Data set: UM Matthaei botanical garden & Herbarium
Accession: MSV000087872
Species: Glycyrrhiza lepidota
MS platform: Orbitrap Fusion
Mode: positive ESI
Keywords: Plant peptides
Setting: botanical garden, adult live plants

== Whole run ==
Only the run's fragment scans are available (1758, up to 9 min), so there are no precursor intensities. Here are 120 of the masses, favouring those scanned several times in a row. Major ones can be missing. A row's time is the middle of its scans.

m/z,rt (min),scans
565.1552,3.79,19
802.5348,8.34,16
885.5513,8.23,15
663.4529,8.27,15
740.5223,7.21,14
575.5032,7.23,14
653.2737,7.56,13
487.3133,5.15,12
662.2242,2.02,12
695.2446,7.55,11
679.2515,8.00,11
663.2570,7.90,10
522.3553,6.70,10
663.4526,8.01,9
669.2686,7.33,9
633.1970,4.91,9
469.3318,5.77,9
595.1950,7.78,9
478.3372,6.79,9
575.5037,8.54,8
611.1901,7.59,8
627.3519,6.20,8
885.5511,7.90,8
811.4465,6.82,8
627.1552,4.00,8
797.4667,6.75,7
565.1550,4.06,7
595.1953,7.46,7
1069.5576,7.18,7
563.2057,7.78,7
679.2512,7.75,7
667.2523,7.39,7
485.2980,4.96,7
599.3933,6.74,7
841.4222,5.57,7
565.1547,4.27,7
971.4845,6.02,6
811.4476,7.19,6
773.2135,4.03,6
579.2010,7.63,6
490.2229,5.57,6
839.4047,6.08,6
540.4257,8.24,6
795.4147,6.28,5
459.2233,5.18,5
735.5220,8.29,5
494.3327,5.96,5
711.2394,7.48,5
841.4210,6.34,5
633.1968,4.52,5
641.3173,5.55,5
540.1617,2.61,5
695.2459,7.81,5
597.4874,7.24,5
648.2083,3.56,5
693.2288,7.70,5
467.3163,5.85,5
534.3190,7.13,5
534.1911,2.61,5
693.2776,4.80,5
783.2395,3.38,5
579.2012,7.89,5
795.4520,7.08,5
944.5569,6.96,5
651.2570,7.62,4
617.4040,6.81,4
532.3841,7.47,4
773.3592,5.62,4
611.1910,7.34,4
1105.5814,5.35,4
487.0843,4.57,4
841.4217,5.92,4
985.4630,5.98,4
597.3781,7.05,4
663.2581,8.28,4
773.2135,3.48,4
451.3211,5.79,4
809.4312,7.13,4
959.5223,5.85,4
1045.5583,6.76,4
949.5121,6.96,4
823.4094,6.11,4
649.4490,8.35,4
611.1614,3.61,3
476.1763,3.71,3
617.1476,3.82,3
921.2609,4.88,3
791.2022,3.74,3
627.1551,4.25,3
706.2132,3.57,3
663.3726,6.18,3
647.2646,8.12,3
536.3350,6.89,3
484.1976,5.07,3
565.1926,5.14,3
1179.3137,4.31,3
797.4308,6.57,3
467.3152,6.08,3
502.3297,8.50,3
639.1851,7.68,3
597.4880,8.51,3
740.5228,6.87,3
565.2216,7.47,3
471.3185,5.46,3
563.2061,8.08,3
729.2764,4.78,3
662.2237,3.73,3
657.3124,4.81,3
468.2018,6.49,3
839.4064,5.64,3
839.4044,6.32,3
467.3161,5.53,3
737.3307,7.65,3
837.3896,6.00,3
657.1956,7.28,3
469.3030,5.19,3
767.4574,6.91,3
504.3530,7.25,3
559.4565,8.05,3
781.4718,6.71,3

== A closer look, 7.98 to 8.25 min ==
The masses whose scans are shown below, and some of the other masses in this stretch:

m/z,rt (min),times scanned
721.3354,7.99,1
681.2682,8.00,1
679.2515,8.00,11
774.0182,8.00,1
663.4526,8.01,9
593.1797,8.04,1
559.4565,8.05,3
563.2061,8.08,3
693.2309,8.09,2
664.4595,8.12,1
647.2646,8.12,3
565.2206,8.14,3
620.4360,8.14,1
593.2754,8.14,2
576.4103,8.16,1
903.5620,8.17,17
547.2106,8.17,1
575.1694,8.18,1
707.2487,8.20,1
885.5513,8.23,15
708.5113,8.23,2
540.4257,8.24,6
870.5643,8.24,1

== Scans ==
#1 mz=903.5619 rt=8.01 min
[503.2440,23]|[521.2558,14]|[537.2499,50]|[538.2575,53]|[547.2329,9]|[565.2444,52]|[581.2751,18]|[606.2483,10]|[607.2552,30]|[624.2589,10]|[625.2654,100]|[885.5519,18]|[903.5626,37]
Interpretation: Tentatively C=Cc1c(C)c2cc3nc(c4c5nc(cc6[nH]c(cc1[nH]2)c(C)c6CC)C(C)=C5C(=O)OC4(O)C(=O)OC)C(CCC(=O)OCC=C(C)CCCC(C)CCCC(C)CCCC(C)C)C3C or a related isomer (C55H74N4O7, [M+H]+). Likely class: Tetrapyrroles and derivatives.
Assigned peaks: 537.2499 = C32H33N4O4+ | 547.2329 = C33H31N4O4+ | 565.2444 = C33H33N4O5+ | 581.2751 = C34H37N4O5+ | 606.2483 = C37H36NO7+ | 607.2552 = C35H35N4O6+ | 625.2654 = C35H37N4O7+ | 885.5519 = C55H73N4O6+ (loss of H2O) | 903.5626 = precursor

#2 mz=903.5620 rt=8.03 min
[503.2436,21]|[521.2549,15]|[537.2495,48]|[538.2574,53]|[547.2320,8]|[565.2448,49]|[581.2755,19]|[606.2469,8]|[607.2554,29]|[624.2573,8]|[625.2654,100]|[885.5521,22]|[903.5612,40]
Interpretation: Tentatively C=Cc1c(C)c2cc3nc(c4c5nc(cc6[nH]c(cc1[nH]2)c(C)c6CC)C(C)=C5C(=O)OC4(O)C(=O)OC)C(CCC(=O)OCC=C(C)CCCC(C)CCCC(C)CCCC(C)C)C3C or a related isomer (C55H74N4O7, [M+H]+). Likely class: Tetrapyrroles and derivatives.
Assigned peaks: 537.2495 = C32H33N4O4+ | 547.2320 = C33H31N4O4+ | 565.2448 = C33H33N4O5+ | 581.2755 = C34H37N4O5+ | 606.2469 = C37H36NO7+ | 607.2554 = C35H35N4O6+ | 625.2654 = C35H37N4O7+ | 885.5521 = C55H73N4O6+ (loss of H2O) | 903.5612 = precursor

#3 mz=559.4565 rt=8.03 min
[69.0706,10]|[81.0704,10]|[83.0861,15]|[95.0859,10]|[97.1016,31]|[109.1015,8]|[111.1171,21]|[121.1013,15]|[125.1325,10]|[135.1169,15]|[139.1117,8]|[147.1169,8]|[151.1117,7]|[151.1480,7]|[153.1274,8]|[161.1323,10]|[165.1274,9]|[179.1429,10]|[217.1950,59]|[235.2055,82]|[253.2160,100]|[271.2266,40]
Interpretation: Tentative composition C32H63O7+.
Ranked candidates for C32H62O7 [M+H]+: O=C(O)CCCCCCCCC(O)CCCCCCOC(=O)CCCCCCCCC(O)CCCCCCO: 0.07 | O=C(O)CCCCCCCCC(CCCCCCO)OC(=O)CCCCCCCCC(O)CCCCCCO: 0.06 | something else: 0.87
Assigned peaks: 69.0706 = C5H9+ | 81.0704 = C6H9+ | 83.0861 = C6H11+ | 95.0859 = C7H11+ | 97.1016 = C7H13+ | 109.1015 = C8H13+ | 111.1171 = C8H15+ | 121.1013 = C9H13+ | 125.1325 = C9H17+ | 135.1169 = C10H15+ | 139.1117 = C9H15O+ | 147.1169 = C11H15+ | 151.1117 = C10H15O+ | 151.1480 = C11H19+ | 153.1274 = C10H17O+ | 161.1323 = C12H17+ | 165.1274 = C11H17O+ | 179.1429 = C12H19O+ | 217.1950 = C16H25+ | 235.2055 = C16H27O+ | 253.2160 = C16H29O2+ | 271.2266 = C16H31O3+

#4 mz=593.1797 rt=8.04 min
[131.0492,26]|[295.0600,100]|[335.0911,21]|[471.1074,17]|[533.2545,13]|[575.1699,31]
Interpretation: Precursor loses H2O to 575.1699. Formula candidates: C35H29O9+, score 0.66; C23H33N2O16+, score 0.13. If C35H29O9+: peaks explained: 575.1699 C35H27O8+, 471.1074 C27H19O8+, 335.0911 C20H15O5+, 295.0600 C17H11O5+, 131.0492 C9H7O+. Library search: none.

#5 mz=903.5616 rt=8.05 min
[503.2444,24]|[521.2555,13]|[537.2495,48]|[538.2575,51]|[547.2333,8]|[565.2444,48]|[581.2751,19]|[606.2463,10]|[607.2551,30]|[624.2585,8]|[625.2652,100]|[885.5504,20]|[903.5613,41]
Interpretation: Tentatively C=Cc1c(C)c2cc3nc(c4c5nc(cc6[nH]c(cc1[nH]2)c(C)c6CC)C(C)=C5C(=O)OC4(O)C(=O)OC)C(CCC(=O)OCC=C(C)CCCC(C)CCCC(C)CCCC(C)C)C3C or a related isomer (C55H74N4O7, [M+H]+). Likely class: Tetrapyrroles and derivatives.
Assigned peaks: 537.2495 = C32H33N4O4+ | 547.2333 = C33H31N4O4+ | 565.2444 = C33H33N4O5+ | 581.2751 = C34H37N4O5+ | 606.2463 = C37H36NO7+ | 607.2551 = C35H35N4O6+ | 625.2652 = C35H37N4O7+ | 885.5504 = C55H73N4O6+ (loss of H2O) | 903.5613 = precursor

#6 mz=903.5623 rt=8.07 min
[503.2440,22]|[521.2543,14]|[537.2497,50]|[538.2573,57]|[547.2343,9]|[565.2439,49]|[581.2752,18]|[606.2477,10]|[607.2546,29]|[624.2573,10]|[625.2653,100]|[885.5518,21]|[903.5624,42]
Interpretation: Tentatively C=Cc1c(C)c2cc3nc(c4c5nc(cc6[nH]c(cc1[nH]2)c(C)c6CC)C(C)=C5C(=O)OC4(O)C(=O)OC)C(CCC(=O)OCC=C(C)CCCC(C)CCCC(C)CCCC(C)C)C3C or a related isomer (C55H74N4O7, [M+H]+).
Assigned peaks: 537.2497 = C32H33N4O4+ | 547.2343 = C33H31N4O4+ | 565.2439 = C33H33N4O5+ | 581.2752 = C34H37N4O5+ | 606.2477 = C37H36NO7+ | 607.2546 = C35H35N4O6+ | 624.2573 = C35H36N4O7+• | 625.2653 = C35H37N4O7+ | 885.5518 = C55H73N4O6+ (loss of H2O) | 903.5624 = precursor

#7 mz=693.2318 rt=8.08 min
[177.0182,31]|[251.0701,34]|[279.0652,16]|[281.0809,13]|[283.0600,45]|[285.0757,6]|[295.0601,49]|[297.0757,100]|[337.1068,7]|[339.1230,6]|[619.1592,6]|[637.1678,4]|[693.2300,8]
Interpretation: Formula candidates: C40H37O11+, score 0.16. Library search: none.

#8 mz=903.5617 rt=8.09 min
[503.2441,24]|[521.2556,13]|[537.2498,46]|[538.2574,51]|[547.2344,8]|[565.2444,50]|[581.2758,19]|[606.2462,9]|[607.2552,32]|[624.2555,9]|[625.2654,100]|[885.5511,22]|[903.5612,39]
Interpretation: Tentatively C=Cc1c(C)c2cc3nc(c4c5nc(cc6[nH]c(cc1[nH]2)c(C)c6CC)C(C)=C5C(=O)OC4(O)C(=O)OC)C(CCC(=O)OCC=C(C)CCCC(C)CCCC(C)CCCC(C)C)C3C or a related isomer (C55H74N4O7, [M+H]+). Likely class: Tetrapyrroles and derivatives.
Assigned peaks: 537.2498 = C32H33N4O4+ | 547.2344 = C33H31N4O4+ | 565.2444 = C33H33N4O5+ | 581.2758 = C34H37N4O5+ | 606.2462 = C37H36NO7+ | 607.2552 = C35H35N4O6+ | 625.2654 = C35H37N4O7+ | 885.5511 = C55H73N4O6+ (loss of H2O) | 903.5612 = precursor

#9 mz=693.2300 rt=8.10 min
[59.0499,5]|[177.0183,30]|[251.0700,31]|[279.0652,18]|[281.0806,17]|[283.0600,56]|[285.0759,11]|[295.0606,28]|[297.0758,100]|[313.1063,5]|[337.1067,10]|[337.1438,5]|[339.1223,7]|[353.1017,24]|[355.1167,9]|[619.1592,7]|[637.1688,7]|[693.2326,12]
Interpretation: Formula candidates: C40H37O11+, score 0.14. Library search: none.

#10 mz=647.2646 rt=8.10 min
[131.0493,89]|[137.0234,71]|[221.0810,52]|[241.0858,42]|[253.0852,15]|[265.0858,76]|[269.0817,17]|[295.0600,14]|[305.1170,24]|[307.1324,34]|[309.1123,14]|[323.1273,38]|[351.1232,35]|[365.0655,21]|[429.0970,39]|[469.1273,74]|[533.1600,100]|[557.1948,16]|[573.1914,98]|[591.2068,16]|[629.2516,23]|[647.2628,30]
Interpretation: Ion C40H39O8+, likely [M+H]+ of C40H38O8; structure open.
Assigned peaks: 131.0493 = C9H7O+ | 137.0234 = C7H5O3+ | 221.0810 = C12H13O4+ | 241.0858 = C15H13O3+ | 253.0852 = C16H13O3+ | 265.0858 = C17H13O3+ | 269.0817 = C16H13O4+ | 295.0600 = C17H11O5+ | 305.1170 = C20H17O3+ | 307.1324 = C20H19O3+ | 309.1123 = C19H17O4+ | 323.1273 = C20H19O4+ | 351.1232 = C21H19O5+ | 365.0655 = C20H13O7+ | 429.0970 = C25H17O7+ | 469.1273 = C28H21O7+ (loss of C12H18O) | 533.1600 = C33H25O7+ (loss of C7H14O) | 557.1948 = C36H29O6+ (loss of C4H10O2) | 573.1914 = C36H29O7+ (loss of C4H10O) | 629.2516 = C40H37O7+ (loss of H2O) | 647.2628 = precursor

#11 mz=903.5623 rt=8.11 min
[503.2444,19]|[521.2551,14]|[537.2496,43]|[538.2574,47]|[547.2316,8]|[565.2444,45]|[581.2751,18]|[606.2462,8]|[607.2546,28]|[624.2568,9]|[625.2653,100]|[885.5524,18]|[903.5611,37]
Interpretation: Tentatively C=Cc1c(C)c2cc3nc(c4c5nc(cc6[nH]c(cc1[nH]2)c(C)c6CC)C(C)=C5C(=O)OC4(O)C(=O)OC)C(CCC(=O)OCC=C(C)CCCC(C)CCCC(C)CCCC(C)C)C3C or a related isomer (C55H74N4O7, [M+H]+). Likely class: Tetrapyrroles and derivatives.
Assigned peaks: 537.2496 = C32H33N4O4+ | 565.2444 = C33H33N4O5+ | 581.2751 = C34H37N4O5+ | 606.2462 = C37H36NO7+ | 607.2546 = C35H35N4O6+ | 625.2653 = C35H37N4O7+ | 885.5524 = C55H73N4O6+ (loss of H2O) | 903.5611 = precursor

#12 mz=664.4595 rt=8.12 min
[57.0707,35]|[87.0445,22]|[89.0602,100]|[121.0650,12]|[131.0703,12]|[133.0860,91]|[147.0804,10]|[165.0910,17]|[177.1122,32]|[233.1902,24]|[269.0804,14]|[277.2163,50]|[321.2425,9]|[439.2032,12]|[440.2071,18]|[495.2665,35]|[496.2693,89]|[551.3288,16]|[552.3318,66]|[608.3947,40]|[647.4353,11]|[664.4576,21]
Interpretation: Tentative composition C34H66NO11+.
Assigned peaks: 57.0707 = C4H9+ | 87.0445 = C4H7O2+ | 89.0602 = C4H9O2+ | 121.0650 = C8H9O+ | 131.0703 = C6H11O3+ | 133.0860 = C6H13O3+ | 147.0804 = C10H11O+ | 165.0910 = C10H13O2+ | 177.1122 = C8H17O4+ | 233.1902 = C16H25O+ | 269.0804 = C16H13O4+ | 277.2163 = C18H29O2+ | 321.2425 = C20H33O3+ | 647.4353 = C34H63O11+ (loss of NH3) | 664.4576 = precursor

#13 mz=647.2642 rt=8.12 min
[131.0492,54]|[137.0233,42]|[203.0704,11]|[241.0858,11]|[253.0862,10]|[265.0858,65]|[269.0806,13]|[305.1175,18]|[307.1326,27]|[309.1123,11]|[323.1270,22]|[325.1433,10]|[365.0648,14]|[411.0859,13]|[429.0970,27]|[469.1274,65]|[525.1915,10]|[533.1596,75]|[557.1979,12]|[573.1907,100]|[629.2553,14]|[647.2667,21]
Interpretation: Ion C40H39O8+, likely [M+H]+ of C40H38O8; structure open.
Assigned peaks: 131.0492 = C9H7O+ | 137.0233 = C7H5O3+ | 203.0704 = C12H11O3+ | 241.0858 = C15H13O3+ | 253.0862 = C16H13O3+ | 265.0858 = C17H13O3+ | 269.0806 = C16H13O4+ | 305.1175 = C20H17O3+ | 307.1326 = C20H19O3+ | 309.1123 = C19H17O4+ | 323.1270 = C20H19O4+ | 325.1433 = C20H21O4+ | 365.0648 = C20H13O7+ | 411.0859 = C25H15O6+ | 429.0970 = C25H17O7+ | 469.1274 = C28H21O7+ (loss of C12H18O) | 525.1915 = C32H29O7+ (loss of C8H10O) | 533.1596 = C33H25O7+ (loss of C7H14O) | 557.1979 = C36H29O6+ (loss of C4H10O2) | 573.1907 = C36H29O7+ (loss of C4H10O) | 629.2553 = C40H37O7+ (loss of H2O) | 647.2667 = precursor

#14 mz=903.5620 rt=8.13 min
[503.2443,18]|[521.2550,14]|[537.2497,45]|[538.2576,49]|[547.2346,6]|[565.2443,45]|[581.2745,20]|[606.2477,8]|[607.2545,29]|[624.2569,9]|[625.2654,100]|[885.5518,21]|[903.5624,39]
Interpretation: Tentatively C=Cc1c(C)c2cc3nc(c4c5nc(cc6[nH]c(cc1[nH]2)c(C)c6CC)C(C)=C5C(=O)OC4(O)C(=O)OC)C(CCC(=O)OCC=C(C)CCCC(C)CCCC(C)CCCC(C)C)C3C or a related isomer (C55H74N4O7, [M+H]+).
Assigned peaks: 537.2497 = C32H33N4O4+ | 547.2346 = C33H31N4O4+ | 565.2443 = C33H33N4O5+ | 581.2745 = C34H37N4O5+ | 606.2477 = C37H36NO7+ | 607.2545 = C35H35N4O6+ | 625.2654 = C35H37N4O7+ | 885.5518 = C55H73N4O6+ (loss of H2O) | 903.5624 = precursor

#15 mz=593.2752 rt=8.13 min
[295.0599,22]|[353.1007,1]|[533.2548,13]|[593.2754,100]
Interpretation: Precursor loses C2H4O2 to 533.2548. Formula candidates: C34H41O9+, score 0.26. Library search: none.

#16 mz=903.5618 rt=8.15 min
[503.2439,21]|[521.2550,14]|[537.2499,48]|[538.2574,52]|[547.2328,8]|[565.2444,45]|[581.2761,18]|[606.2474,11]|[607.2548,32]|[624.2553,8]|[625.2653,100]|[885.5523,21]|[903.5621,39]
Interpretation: Tentatively C=Cc1c(C)c2cc3nc(c4c5nc(cc6[nH]c(cc1[nH]2)c(C)c6CC)C(C)=C5C(=O)OC4(O)C(=O)OC)C(CCC(=O)OCC=C(C)CCCC(C)CCCC(C)CCCC(C)C)C3C or a related isomer (C55H74N4O7, [M+H]+). Likely class: Tetrapyrroles and derivatives.
Assigned peaks: 537.2499 = C32H33N4O4+ | 547.2328 = C33H31N4O4+ | 565.2444 = C33H33N4O5+ | 581.2761 = C34H37N4O5+ | 606.2474 = C37H36NO7+ | 607.2548 = C35H35N4O6+ | 625.2653 = C35H37N4O7+ | 885.5523 = C55H73N4O6+ (loss of H2O) | 903.5621 = precursor

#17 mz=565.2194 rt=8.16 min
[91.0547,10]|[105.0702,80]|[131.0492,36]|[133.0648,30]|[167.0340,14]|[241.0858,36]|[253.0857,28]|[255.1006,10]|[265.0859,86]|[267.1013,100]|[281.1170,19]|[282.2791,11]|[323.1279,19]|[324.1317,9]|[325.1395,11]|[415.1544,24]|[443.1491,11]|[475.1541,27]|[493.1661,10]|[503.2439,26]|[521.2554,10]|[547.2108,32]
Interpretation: Ion C35H33O7+, likely [M+H]+ of C35H32O7; structure open.
Assigned peaks: 91.0547 = C7H7+ | 105.0702 = C8H9+ | 131.0492 = C9H7O+ | 133.0648 = C9H9O+ | 167.0340 = C8H7O4+ | 241.0858 = C15H13O3+ | 253.0857 = C16H13O3+ | 255.1006 = C16H15O3+ | 265.0859 = C17H13O3+ | 267.1013 = C17H15O3+ | 281.1170 = C18H17O3+ | 323.1279 = C20H19O4+ | 415.1544 = C26H23O5+ (loss of C9H10O2) | 443.1491 = C27H23O6+ (loss of C8H10O) | 475.1541 = C31H23O5+ (loss of C4H10O2) | 493.1661 = C31H25O6+ (loss of C4H8O) | 547.2108 = C35H31O6+ (loss of H2O)

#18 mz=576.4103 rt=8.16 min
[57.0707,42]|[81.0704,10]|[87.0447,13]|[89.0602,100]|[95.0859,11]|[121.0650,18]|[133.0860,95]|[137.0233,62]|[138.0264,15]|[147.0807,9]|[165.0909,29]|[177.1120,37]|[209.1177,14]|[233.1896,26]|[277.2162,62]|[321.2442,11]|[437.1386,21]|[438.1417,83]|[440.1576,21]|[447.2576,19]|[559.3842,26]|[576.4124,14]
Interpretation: Tentatively Anapoe-X-114, CC(C)(C)CC(C)(C)c1ccc(OCCOCCOCCOCCOCCOCCOCCOCCO)cc1 (C30H54O9, [M+NH4]+).
Ranked candidates for C30H54O9 [M+NH4]+: Anapoe-X-114, CC(C)(C)CC(C)(C)c1ccc(OCCOCCOCCOCCOCCOCCOCCOCCO)cc1: 0.50 | CCCCCCCCc1ccc(OCCOCCOCCOCCOCCOCCOCCOCCO)cc1: 0.11 | something else: 0.39
Assigned peaks: 57.0707 = C4H9+ | 81.0704 = C6H9+ | 87.0447 = C4H7O2+ | 89.0602 = C4H9O2+ | 95.0859 = C7H11+ | 121.0650 = C8H9O+ | 133.0860 = C6H13O3+ | 137.0233 = C7H5O3+ | 147.0807 = C10H11O+ | 165.0909 = C10H13O2+ | 177.1120 = C8H17O4+ | 209.1177 = C12H17O3+ | 233.1896 = C16H25O+ | 277.2162 = C18H29O2+ | 447.2576 = C22H39O9+ (loss of C8H19N) | 559.3842 = C30H55O9+ (loss of NH3) | 576.4124 = precursor

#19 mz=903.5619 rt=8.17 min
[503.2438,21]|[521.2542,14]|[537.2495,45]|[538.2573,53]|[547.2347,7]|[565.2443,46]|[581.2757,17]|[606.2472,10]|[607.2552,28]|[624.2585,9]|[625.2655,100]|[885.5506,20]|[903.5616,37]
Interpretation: Tentatively C=Cc1c(C)c2cc3nc(c4c5nc(cc6[nH]c(cc1[nH]2)c(C)c6CC)C(C)=C5C(=O)OC4(O)C(=O)OC)C(CCC(=O)OCC=C(C)CCCC(C)CCCC(C)CCCC(C)C)C3C or a related isomer (C55H74N4O7, [M+H]+).
Assigned peaks: 537.2495 = C32H33N4O4+ | 547.2347 = C33H31N4O4+ | 565.2443 = C33H33N4O5+ | 581.2757 = C34H37N4O5+ | 606.2472 = C37H36NO7+ | 607.2552 = C35H35N4O6+ | 625.2655 = C35H37N4O7+ | 885.5506 = C55H73N4O6+ (loss of H2O) | 903.5616 = precursor

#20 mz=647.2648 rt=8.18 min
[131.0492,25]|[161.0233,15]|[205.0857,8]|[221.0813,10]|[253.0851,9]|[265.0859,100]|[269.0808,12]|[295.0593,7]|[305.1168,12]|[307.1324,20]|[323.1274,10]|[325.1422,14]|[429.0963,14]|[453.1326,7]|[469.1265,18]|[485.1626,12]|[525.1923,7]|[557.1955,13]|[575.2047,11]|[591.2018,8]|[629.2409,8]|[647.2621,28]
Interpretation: Ion C40H39O8+, likely [M+H]+ of C40H38O8; structure open.
Assigned peaks: 131.0492 = C9H7O+ | 161.0233 = C9H5O3+ | 205.0857 = C12H13O3+ | 221.0813 = C12H13O4+ | 253.0851 = C16H13O3+ | 265.0859 = C17H13O3+ | 269.0808 = C16H13O4+ | 295.0593 = C17H11O5+ | 305.1168 = C20H17O3+ | 307.1324 = C20H19O3+ | 323.1274 = C20H19O4+ | 325.1422 = C20H21O4+ | 429.0963 = C25H17O7+ | 453.1326 = C28H21O6+ (loss of C12H18O2) | 469.1265 = C28H21O7+ (loss of C12H18O) | 485.1626 = C29H25O7+ (loss of C11H14O) | 525.1923 = C32H29O7+ (loss of C8H10O) | 557.1955 = C36H29O6+ (loss of C4H10O2) | 575.2047 = C36H31O7+ (loss of C4H8O) | 591.2018 = C36H31O8+ (loss of C4H8) | 647.2621 = precursor

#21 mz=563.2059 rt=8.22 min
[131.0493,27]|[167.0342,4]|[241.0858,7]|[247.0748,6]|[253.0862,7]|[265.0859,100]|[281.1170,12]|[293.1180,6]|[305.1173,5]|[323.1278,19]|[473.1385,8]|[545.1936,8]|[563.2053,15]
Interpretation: Ion C35H31O7+, likely [M+H]+ of C35H30O7; structure open.
Assigned peaks: 131.0493 = C9H7O+ | 167.0342 = C8H7O4+ | 241.0858 = C15H13O3+ | 247.0748 = C17H11O2+ | 253.0862 = C16H13O3+ | 265.0859 = C17H13O3+ | 281.1170 = C18H17O3+ | 293.1180 = C19H17O3+ | 305.1173 = C20H17O3+ | 323.1278 = C20H19O4+ | 473.1385 = C31H21O5+ (loss of C4H10O2) | 545.1936 = C35H29O6+ (loss of H2O) | 563.2053 = precursor

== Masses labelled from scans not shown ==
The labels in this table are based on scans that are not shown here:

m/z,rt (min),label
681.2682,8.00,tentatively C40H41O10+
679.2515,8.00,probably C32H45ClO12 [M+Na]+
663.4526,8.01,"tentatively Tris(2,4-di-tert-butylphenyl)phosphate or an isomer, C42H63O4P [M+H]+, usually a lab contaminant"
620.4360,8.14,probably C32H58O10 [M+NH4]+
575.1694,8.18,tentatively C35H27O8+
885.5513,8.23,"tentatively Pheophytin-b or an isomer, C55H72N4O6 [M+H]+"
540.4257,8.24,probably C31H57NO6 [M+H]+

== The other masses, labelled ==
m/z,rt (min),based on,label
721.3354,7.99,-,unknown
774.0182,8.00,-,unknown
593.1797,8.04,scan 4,unknown
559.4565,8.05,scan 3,tentatively C32H63O7+
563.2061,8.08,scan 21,probably C35H30O7 [M+H]+
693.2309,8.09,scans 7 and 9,unknown
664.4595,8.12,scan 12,tentatively C34H66NO11+
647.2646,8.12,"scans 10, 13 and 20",probably C40H38O8 [M+H]+
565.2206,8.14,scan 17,probably C35H32O7 [M+H]+
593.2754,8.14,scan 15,unknown
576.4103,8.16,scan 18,"tentatively Anapoe-X-114, C30H54O9 [M+NH4]+, usually a lab contaminant"
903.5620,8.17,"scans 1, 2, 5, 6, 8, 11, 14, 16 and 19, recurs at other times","tentatively C=Cc1c(C)c2cc3nc(c4c5nc(cc6[nH]c(cc1[nH]2)c(C)c6CC)C(C)=C5C(=O)OC4(O)C(=O)OC)C(CCC(=O)OCC=C(C)CCCC(C)CCCC(C)CCCC(C)C)C3C or an isomer, C55H74N4O7 [M+H]+ (perhaps background, or a peak's tail)"
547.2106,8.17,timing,probably [M+H-H2O]+ of the molecule that gives 565.2206 (C35H32O7)
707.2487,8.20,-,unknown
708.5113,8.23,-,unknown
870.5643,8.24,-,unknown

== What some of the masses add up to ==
- At 8.14 min, 2 masses probably come from one molecule, C35H32O7: 565.2206 [M+H]+ and 547.2106 [M+H-H2O]+.